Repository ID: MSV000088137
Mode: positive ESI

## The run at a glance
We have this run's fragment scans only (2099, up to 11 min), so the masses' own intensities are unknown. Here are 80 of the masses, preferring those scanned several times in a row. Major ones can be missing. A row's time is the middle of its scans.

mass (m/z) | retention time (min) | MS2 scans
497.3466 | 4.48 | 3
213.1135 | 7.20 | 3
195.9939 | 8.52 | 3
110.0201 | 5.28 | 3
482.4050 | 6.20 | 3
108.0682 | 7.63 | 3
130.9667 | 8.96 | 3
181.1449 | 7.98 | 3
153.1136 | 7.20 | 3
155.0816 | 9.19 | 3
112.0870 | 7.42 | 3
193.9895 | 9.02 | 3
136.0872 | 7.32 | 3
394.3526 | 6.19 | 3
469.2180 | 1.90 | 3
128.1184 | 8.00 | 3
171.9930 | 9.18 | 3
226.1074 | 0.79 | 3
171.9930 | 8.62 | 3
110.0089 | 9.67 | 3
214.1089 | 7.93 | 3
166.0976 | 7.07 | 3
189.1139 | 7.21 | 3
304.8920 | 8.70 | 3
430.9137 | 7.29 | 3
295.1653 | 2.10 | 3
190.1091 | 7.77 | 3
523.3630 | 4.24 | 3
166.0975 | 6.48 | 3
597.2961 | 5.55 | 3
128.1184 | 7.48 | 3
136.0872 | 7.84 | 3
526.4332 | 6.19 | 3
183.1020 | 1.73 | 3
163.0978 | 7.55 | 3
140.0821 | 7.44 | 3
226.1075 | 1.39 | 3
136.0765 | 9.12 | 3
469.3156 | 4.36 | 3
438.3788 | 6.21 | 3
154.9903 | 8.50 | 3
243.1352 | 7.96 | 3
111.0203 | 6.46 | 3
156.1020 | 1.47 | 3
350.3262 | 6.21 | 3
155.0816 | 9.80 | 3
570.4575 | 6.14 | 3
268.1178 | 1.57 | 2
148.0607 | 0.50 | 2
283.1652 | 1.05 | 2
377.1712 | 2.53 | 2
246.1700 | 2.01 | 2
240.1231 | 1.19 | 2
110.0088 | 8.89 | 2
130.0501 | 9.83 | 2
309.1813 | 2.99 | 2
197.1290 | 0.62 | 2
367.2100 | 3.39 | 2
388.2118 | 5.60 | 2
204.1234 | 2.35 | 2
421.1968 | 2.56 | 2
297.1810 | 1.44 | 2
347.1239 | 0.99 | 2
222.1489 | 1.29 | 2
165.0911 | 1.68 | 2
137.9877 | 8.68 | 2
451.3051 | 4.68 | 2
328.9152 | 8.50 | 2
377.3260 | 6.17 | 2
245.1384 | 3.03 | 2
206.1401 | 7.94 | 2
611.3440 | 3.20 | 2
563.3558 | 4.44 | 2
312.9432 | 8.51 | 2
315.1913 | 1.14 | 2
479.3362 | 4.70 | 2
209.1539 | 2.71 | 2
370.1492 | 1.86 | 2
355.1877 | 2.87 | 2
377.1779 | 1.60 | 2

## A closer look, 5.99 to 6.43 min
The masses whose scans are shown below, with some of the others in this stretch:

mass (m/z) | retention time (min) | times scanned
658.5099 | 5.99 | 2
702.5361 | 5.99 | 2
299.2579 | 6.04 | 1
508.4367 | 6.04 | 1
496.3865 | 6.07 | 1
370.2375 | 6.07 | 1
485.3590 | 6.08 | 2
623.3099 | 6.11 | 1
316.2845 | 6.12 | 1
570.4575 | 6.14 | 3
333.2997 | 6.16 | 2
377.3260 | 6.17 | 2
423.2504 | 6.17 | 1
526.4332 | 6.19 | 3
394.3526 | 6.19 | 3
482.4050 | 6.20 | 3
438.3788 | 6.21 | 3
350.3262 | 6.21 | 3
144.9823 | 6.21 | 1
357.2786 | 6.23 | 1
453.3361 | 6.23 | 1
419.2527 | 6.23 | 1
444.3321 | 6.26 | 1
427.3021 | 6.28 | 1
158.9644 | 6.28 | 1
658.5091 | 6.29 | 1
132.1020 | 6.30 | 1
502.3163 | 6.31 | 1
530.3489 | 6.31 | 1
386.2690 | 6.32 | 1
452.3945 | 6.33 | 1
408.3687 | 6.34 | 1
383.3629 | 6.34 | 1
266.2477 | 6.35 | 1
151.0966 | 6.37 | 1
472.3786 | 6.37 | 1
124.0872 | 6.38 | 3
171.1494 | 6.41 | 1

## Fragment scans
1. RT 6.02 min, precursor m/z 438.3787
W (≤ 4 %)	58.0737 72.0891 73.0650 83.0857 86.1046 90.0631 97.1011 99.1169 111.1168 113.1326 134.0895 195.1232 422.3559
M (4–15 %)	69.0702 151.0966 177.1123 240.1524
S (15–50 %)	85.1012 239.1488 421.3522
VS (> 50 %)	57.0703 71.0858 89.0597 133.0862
C23H52NO6+; most likely C23H48O6 as [M+NH4]+. No structure assigned. (p = 0.99). Class: Organooxygen compounds.
Peak assignments: 421.3522 = C23H49O6+; 239.1488 = C10H23O6+; 151.0966 = C6H15O4+; 85.1012 = C6H13+; 71.0858 = C5H11+; 69.0702 = C5H9+; 57.0703 = C4H9+

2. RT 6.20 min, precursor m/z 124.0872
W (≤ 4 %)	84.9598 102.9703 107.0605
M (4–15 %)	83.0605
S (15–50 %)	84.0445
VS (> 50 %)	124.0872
Tentative composition C6H10N3+.

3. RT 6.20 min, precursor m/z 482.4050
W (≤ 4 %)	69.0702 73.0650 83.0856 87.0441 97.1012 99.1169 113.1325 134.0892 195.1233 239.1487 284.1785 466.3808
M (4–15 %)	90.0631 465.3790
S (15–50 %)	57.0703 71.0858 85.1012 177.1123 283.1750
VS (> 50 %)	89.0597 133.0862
C25H56NO7+; most likely C25H52O7 as [M+NH4]+. No structure assigned. (p = 1.00). Class: Organooxygen compounds.
Peak assignments: 465.3790 = C25H53O7+; 283.1750 = C12H27O7+; 85.1012 = C6H13+; 71.0858 = C5H11+; 57.0703 = C4H9+

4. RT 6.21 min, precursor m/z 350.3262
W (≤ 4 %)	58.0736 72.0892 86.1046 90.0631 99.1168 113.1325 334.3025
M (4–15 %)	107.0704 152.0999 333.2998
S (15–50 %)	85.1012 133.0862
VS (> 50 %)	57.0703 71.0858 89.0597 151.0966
Tentatively 2-[2-(2-tridecoxyethoxy)ethoxy]ethanol, CCCCCCCCCCCCCOCCOCCOCCO or a related isomer (C19H40O4, [M+NH4]+). (p = 0.59). Class: Organooxygen compounds.
Peak assignments: 333.2998 = C19H41O4+; 151.0966 = C6H15O4+; 107.0704 = C4H11O3+; 85.1012 = C6H13+; 71.0858 = C5H11+; 57.0703 = C4H9+

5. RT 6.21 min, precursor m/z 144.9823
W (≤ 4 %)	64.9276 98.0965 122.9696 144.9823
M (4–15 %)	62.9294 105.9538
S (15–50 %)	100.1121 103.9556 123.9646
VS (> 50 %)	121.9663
Likely inorganic or metal-containing ion. (p = 0.80)

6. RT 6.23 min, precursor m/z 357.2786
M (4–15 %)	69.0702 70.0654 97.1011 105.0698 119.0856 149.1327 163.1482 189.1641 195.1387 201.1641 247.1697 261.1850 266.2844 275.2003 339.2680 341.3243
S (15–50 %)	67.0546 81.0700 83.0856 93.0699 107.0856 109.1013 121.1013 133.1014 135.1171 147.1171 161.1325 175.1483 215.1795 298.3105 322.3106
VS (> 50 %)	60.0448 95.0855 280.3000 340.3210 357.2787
Fragments with one fitting formula: 163.1482 C12H19+, 161.1325 C12H17+, 149.1327 C11H17+, 147.1171 C11H15+, 135.1171 C10H15+, 133.1014 C10H13+, 121.1013 C9H13+, 119.0856 C9H11+, 109.1013 C8H13+, 107.0856 C8H11+, 105.0698 C8H9+, 97.1011 C7H13+, 95.0855 C7H11+, 93.0699 C7H9+, 83.0856 C6H11+, 81.0700 C6H9+, 70.0654 C4H8N+, 69.0702 C5H9+, 67.0546 C5H7+, 60.0448 C2H6NO+.

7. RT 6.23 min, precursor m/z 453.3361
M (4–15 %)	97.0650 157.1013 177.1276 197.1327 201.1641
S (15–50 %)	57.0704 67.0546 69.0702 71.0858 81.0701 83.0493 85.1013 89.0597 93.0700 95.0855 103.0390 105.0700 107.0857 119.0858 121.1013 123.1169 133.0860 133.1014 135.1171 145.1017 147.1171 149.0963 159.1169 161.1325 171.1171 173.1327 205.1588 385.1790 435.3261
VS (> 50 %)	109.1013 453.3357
The ion is C30H45O3+. (p = 1.00).
Peak assignments: 453.3357 = precursor; 435.3261 = C30H43O2+; 205.1588 = C14H21O+; 201.1641 = C15H21+; 197.1327 = C15H17+; 177.1276 = C12H17O+; 173.1327 = C13H17+; 171.1171 = C13H15+; 161.1325 = C12H17+; 159.1169 = C12H15+; 157.1013 = C12H13+; 149.0963 = C10H13O+; 147.1171 = C11H15+; 145.1017 = C11H13+; 135.1171 = C10H15+; 133.1014 = C10H13+; 123.1169 = C9H15+; 121.1013 = C9H13+; 119.0858 = C9H11+; 109.1013 = C8H13+; 107.0857 = C8H11+; 105.0700 = C8H9+; 103.0390 = C4H7O3+; 97.0650 = C6H9O+; 95.0855 = C7H11+; 93.0700 = C7H9+; 85.1013 = C6H13+; 83.0493 = C5H7O+; 81.0701 = C6H9+; 71.0858 = C5H11+; 69.0702 = C5H9+; 67.0546 = C5H7+; 57.0704 = C4H9+

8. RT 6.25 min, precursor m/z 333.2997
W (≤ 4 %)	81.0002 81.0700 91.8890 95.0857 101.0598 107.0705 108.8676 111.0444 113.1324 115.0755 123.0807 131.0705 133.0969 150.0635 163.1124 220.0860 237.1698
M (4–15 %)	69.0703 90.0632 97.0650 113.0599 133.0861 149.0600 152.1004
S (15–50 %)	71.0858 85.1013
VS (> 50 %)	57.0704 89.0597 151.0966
Elutes with scan 4, and together they fit one molecule, C19H40O4, as [M+NH4]+ there and [M+H]+ here. Tentatively 2-[2-(2-tridecoxyethoxy)ethoxy]ethanol, CCCCCCCCCCCCCOCCOCCOCCO or a related isomer (C19H40O4, [M+H]+). (p = 0.64). Class: Organooxygen compounds.
Peak assignments: 151.0966 = C6H15O4+; 113.0599 = C6H9O2+; 97.0650 = C6H9O+; 85.1013 = C6H13+; 71.0858 = C5H11+; 69.0703 = C5H9+; 57.0704 = C4H9+

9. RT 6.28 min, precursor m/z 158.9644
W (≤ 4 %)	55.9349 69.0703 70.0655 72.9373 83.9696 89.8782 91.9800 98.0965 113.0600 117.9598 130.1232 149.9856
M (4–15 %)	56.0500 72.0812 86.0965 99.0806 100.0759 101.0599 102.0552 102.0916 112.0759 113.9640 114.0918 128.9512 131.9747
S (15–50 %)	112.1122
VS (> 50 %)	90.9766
Likely salt cluster ion. A better scan would help confirm this. (p = 0.78)

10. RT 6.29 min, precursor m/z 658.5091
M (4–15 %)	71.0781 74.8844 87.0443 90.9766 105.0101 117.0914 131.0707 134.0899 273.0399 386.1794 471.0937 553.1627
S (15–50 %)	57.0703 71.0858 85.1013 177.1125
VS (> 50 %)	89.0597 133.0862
Tentatively C13-Alcohol-10-ethoxylate, CCCCCCCCCCCCCOCCOCCOCCOCCOCCOCCOCCOCCOCCOCCO or a related isomer (C33H68O11, [M+NH4]+). (p = 0.52). Class: Organooxygen compounds.
Candidates for C33H68O11 [M+NH4]+, with the chance of each: C13-Alcohol-10-ethoxylate, CCCCCCCCCCCCCOCCOCCOCCOCCOCCOCCOCCOCCOCCOCCO 38%; CC(C)CCCCCCCCCCOCCOCCOCCOCCOCCOCCOCCOCCOCCOCCO 4%; something else 58%
Peak assignments: 177.1125 = C8H17O4+; 133.0862 = C6H13O3+; 131.0707 = C6H11O3+; 117.0914 = C6H13O2+; 89.0597 = C4H9O2+; 87.0443 = C4H7O2+; 85.1013 = C6H13+; 71.0858 = C5H11+; 57.0703 = C4H9+

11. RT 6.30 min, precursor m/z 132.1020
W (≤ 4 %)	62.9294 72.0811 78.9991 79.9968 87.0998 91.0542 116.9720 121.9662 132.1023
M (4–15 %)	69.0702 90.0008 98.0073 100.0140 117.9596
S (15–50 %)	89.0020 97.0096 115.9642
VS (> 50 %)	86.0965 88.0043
C6H14NO2+; most likely C6H13NO2 as [M+H]+. No structure assigned. Much of the strong signal is not assigned to this ion.

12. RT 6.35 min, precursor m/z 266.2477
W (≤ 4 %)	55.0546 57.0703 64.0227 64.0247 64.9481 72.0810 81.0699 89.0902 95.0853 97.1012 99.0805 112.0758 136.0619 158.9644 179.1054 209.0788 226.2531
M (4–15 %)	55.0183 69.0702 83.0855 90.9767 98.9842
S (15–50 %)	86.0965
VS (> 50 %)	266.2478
Tentative composition C17H32NO+. (p = 0.82).
Peak assignments: 266.2478 = precursor; 112.0758 = C6H10NO+; 99.0805 = C6H11O+; 97.1012 = C7H13+; 95.0853 = C7H11+; 86.0965 = C5H12N+; 83.0855 = C6H11+; 81.0699 = C6H9+; 72.0810 = C4H10N+; 69.0702 = C5H9+; 57.0703 = C4H9+; 55.0546 = C4H7+; 55.0183 = C3H3O+

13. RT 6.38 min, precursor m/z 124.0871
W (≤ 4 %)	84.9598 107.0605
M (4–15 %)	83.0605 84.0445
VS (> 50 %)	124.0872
Tentative composition C6H10N3+.

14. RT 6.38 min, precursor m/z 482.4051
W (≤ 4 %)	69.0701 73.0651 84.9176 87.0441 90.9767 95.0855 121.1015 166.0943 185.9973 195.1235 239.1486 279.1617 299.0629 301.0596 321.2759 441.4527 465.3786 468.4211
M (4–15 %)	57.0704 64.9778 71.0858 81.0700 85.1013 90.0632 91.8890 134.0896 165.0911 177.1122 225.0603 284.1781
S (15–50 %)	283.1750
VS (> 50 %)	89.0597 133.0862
C25H56NO7+; most likely C25H52O7 as [M+NH4]+. No structure assigned. (p = 0.96). Class: Organooxygen compounds.
Peak assignments: 283.1750 = C12H27O7+; 165.0911 = C10H13O2+; 85.1013 = C6H13+; 81.0700 = C6H9+; 71.0858 = C5H11+; 57.0704 = C4H9+

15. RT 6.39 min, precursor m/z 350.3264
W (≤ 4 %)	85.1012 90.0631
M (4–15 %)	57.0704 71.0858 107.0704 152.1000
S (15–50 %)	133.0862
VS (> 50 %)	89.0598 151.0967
Tentatively 2-[2-(2-tridecoxyethoxy)ethoxy]ethanol, CCCCCCCCCCCCCOCCOCCOCCO or a related isomer (C19H40O4, [M+NH4]+). (p = 0.58). Class: Organooxygen compounds.
Peak assignments: 151.0967 = C6H15O4+; 107.0704 = C4H11O3+; 71.0858 = C5H11+; 57.0704 = C4H9+

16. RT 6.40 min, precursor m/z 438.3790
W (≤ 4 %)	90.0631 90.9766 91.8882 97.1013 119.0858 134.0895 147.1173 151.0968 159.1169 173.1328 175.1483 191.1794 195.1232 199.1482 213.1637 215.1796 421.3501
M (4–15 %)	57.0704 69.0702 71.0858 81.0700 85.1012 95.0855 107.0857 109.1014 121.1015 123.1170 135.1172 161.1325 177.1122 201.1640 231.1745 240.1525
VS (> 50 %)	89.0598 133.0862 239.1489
C23H52NO6+; most likely C23H48O6 as [M+NH4]+. No structure assigned. (p = 0.86). Class: Organooxygen compounds.
Candidates for C23H48O6 [M+NH4]+, with the chance of each: 2-[2-[2-[2-(2-tridecoxyethoxy)ethoxy]ethoxy]ethoxy]ethanol, CCCCCCCCCCCCCOCCOCCOCCOCCOCCO 13%; CCCCCCCCCCCC(C)OCCOCCOCCOCCOCCO (in silico) 8%; CCCCCCCC(CCCCC)OCCOCCOCCOCCOCCO 3%; something else 76%
Peak assignments: 239.1489 = C10H23O6+; 231.1745 = C16H23O+; 201.1640 = C15H21+; 161.1325 = C12H17+; 135.1172 = C10H15+; 123.1170 = C9H15+; 121.1015 = C9H13+; 109.1014 = C8H13+; 107.0857 = C8H11+; 95.0855 = C7H11+; 85.1012 = C6H13+; 81.0700 = C6H9+; 71.0858 = C5H11+; 69.0702 = C5H9+; 57.0704 = C4H9+

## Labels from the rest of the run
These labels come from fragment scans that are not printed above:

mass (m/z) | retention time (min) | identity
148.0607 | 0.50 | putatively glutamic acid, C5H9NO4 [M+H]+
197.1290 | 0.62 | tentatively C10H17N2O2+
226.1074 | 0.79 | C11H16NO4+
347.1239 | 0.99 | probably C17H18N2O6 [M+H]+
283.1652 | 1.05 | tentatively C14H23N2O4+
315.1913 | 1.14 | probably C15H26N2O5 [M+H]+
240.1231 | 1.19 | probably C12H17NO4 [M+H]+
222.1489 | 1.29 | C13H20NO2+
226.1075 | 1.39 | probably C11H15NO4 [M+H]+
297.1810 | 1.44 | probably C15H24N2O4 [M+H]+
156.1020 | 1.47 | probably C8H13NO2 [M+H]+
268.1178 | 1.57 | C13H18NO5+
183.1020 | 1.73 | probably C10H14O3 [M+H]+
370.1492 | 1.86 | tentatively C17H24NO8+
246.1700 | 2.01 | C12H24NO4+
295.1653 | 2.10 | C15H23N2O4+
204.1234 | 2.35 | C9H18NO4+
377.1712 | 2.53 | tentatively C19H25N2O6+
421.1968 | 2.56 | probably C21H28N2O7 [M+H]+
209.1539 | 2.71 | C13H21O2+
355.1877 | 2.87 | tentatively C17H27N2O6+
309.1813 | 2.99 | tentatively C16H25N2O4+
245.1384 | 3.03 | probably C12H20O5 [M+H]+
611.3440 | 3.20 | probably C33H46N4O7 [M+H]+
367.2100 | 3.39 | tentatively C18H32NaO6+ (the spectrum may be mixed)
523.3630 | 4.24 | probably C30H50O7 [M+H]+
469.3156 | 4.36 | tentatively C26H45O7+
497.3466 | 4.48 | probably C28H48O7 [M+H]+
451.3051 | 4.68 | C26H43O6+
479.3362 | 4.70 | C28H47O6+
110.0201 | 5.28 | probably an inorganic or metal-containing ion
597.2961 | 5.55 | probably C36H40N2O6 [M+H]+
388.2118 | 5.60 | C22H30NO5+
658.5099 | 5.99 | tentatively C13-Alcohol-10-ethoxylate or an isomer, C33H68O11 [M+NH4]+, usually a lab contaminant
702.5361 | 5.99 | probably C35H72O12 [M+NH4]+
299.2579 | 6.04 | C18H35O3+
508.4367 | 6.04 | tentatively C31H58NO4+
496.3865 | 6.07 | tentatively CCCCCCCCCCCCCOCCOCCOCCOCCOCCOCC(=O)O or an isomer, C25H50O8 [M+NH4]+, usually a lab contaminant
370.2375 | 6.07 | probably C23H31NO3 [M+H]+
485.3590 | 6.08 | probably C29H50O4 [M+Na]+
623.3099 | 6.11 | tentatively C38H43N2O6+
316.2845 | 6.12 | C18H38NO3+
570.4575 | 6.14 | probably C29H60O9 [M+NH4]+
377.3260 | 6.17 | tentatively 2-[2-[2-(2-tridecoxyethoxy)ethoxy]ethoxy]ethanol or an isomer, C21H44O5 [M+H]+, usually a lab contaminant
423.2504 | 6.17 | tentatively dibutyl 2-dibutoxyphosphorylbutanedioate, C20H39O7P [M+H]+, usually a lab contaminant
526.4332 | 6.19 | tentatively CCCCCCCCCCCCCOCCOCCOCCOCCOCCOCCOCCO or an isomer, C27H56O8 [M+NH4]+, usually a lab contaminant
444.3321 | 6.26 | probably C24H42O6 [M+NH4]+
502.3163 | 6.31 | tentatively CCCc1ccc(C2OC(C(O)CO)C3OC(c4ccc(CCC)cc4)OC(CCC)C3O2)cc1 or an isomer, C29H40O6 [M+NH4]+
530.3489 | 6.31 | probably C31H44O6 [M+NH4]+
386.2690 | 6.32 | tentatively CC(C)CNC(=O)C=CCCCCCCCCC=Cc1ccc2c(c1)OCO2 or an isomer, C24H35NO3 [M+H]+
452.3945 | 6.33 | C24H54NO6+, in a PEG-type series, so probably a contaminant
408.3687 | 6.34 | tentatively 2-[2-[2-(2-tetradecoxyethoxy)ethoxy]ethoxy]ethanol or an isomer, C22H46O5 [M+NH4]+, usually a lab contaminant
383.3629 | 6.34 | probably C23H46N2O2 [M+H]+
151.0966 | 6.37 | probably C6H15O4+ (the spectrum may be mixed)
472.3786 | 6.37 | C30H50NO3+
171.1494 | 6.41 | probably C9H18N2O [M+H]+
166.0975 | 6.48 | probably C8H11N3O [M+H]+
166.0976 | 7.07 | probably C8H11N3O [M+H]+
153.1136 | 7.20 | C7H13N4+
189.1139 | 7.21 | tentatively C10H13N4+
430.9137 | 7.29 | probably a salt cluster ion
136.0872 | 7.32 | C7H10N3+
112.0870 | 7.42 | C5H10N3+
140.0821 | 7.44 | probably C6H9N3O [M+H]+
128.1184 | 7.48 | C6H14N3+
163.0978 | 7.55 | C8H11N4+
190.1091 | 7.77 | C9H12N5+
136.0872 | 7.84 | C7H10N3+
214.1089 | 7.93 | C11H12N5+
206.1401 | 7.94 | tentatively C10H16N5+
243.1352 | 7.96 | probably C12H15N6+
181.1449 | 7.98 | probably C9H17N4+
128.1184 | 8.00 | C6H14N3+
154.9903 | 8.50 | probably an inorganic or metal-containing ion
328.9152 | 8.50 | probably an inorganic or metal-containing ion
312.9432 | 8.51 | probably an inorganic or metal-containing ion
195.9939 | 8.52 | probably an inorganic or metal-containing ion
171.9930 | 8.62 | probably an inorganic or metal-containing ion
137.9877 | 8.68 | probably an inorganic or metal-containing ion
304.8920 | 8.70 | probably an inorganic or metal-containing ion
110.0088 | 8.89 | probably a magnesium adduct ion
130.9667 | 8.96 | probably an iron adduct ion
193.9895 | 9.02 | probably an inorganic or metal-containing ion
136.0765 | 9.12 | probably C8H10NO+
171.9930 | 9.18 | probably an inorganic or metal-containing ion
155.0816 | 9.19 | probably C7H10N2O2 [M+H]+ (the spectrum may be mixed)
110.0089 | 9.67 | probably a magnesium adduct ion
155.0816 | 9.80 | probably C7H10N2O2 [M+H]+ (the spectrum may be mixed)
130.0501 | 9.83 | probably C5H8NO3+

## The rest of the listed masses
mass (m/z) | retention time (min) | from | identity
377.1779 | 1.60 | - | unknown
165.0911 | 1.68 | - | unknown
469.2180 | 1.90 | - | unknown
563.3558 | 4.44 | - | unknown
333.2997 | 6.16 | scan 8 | tentatively 2-[2-(2-tridecoxyethoxy)ethoxy]ethanol or an isomer, C19H40O4 [M+H]+, usually a lab contaminant
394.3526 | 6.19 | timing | probably [M+NH4]+ of the molecule that gives 377.3260 (C21H44O5), usually a lab contaminant
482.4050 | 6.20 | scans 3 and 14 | probably C25H52O7 [M+NH4]+, in a PEG-type series, so probably a contaminant
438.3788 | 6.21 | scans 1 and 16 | probably C23H48O6 [M+NH4]+, in a PEG-type series, so probably a contaminant
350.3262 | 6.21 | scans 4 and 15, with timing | probably [M+NH4]+ of the molecule that gives 333.2997 (tentatively 2-[2-(2-tridecoxyethoxy)ethoxy]ethanol or an isomer), usually a lab contaminant
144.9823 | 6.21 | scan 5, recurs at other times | probably an inorganic or metal-containing ion (perhaps background, or a peak's tail)
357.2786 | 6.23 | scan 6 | unknown
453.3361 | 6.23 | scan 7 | C30H45O3+
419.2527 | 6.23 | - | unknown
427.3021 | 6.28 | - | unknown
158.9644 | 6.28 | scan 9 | probably a salt cluster ion
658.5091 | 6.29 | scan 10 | tentatively C13-Alcohol-10-ethoxylate or an isomer, C33H68O11 [M+NH4]+, usually a lab contaminant
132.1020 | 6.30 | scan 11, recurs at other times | probably C6H13NO2 [M+H]+ (the spectrum may be mixed) (perhaps background, or a peak's tail)
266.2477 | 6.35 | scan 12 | tentatively C17H32NO+
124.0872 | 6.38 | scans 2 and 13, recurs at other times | tentatively C6H10N3+ (perhaps background, or a peak's tail)
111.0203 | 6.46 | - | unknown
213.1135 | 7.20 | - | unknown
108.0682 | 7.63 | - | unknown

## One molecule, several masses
- At 6.16 min, 2 masses probably come from one molecule, tentatively 2-[2-(2-tridecoxyethoxy)ethoxy]ethanol or an isomer (C19H40O4), usually a lab contaminant: 333.2997 [M+H]+ and 350.3262 [M+NH4]+.
- At 6.17 min, 2 masses probably come from one molecule, tentatively 2-[2-[2-(2-tridecoxyethoxy)ethoxy]ethoxy]ethanol or an isomer (C21H44O5), usually a lab contaminant: 377.3260 [M+H]+ and 394.3526 [M+NH4]+.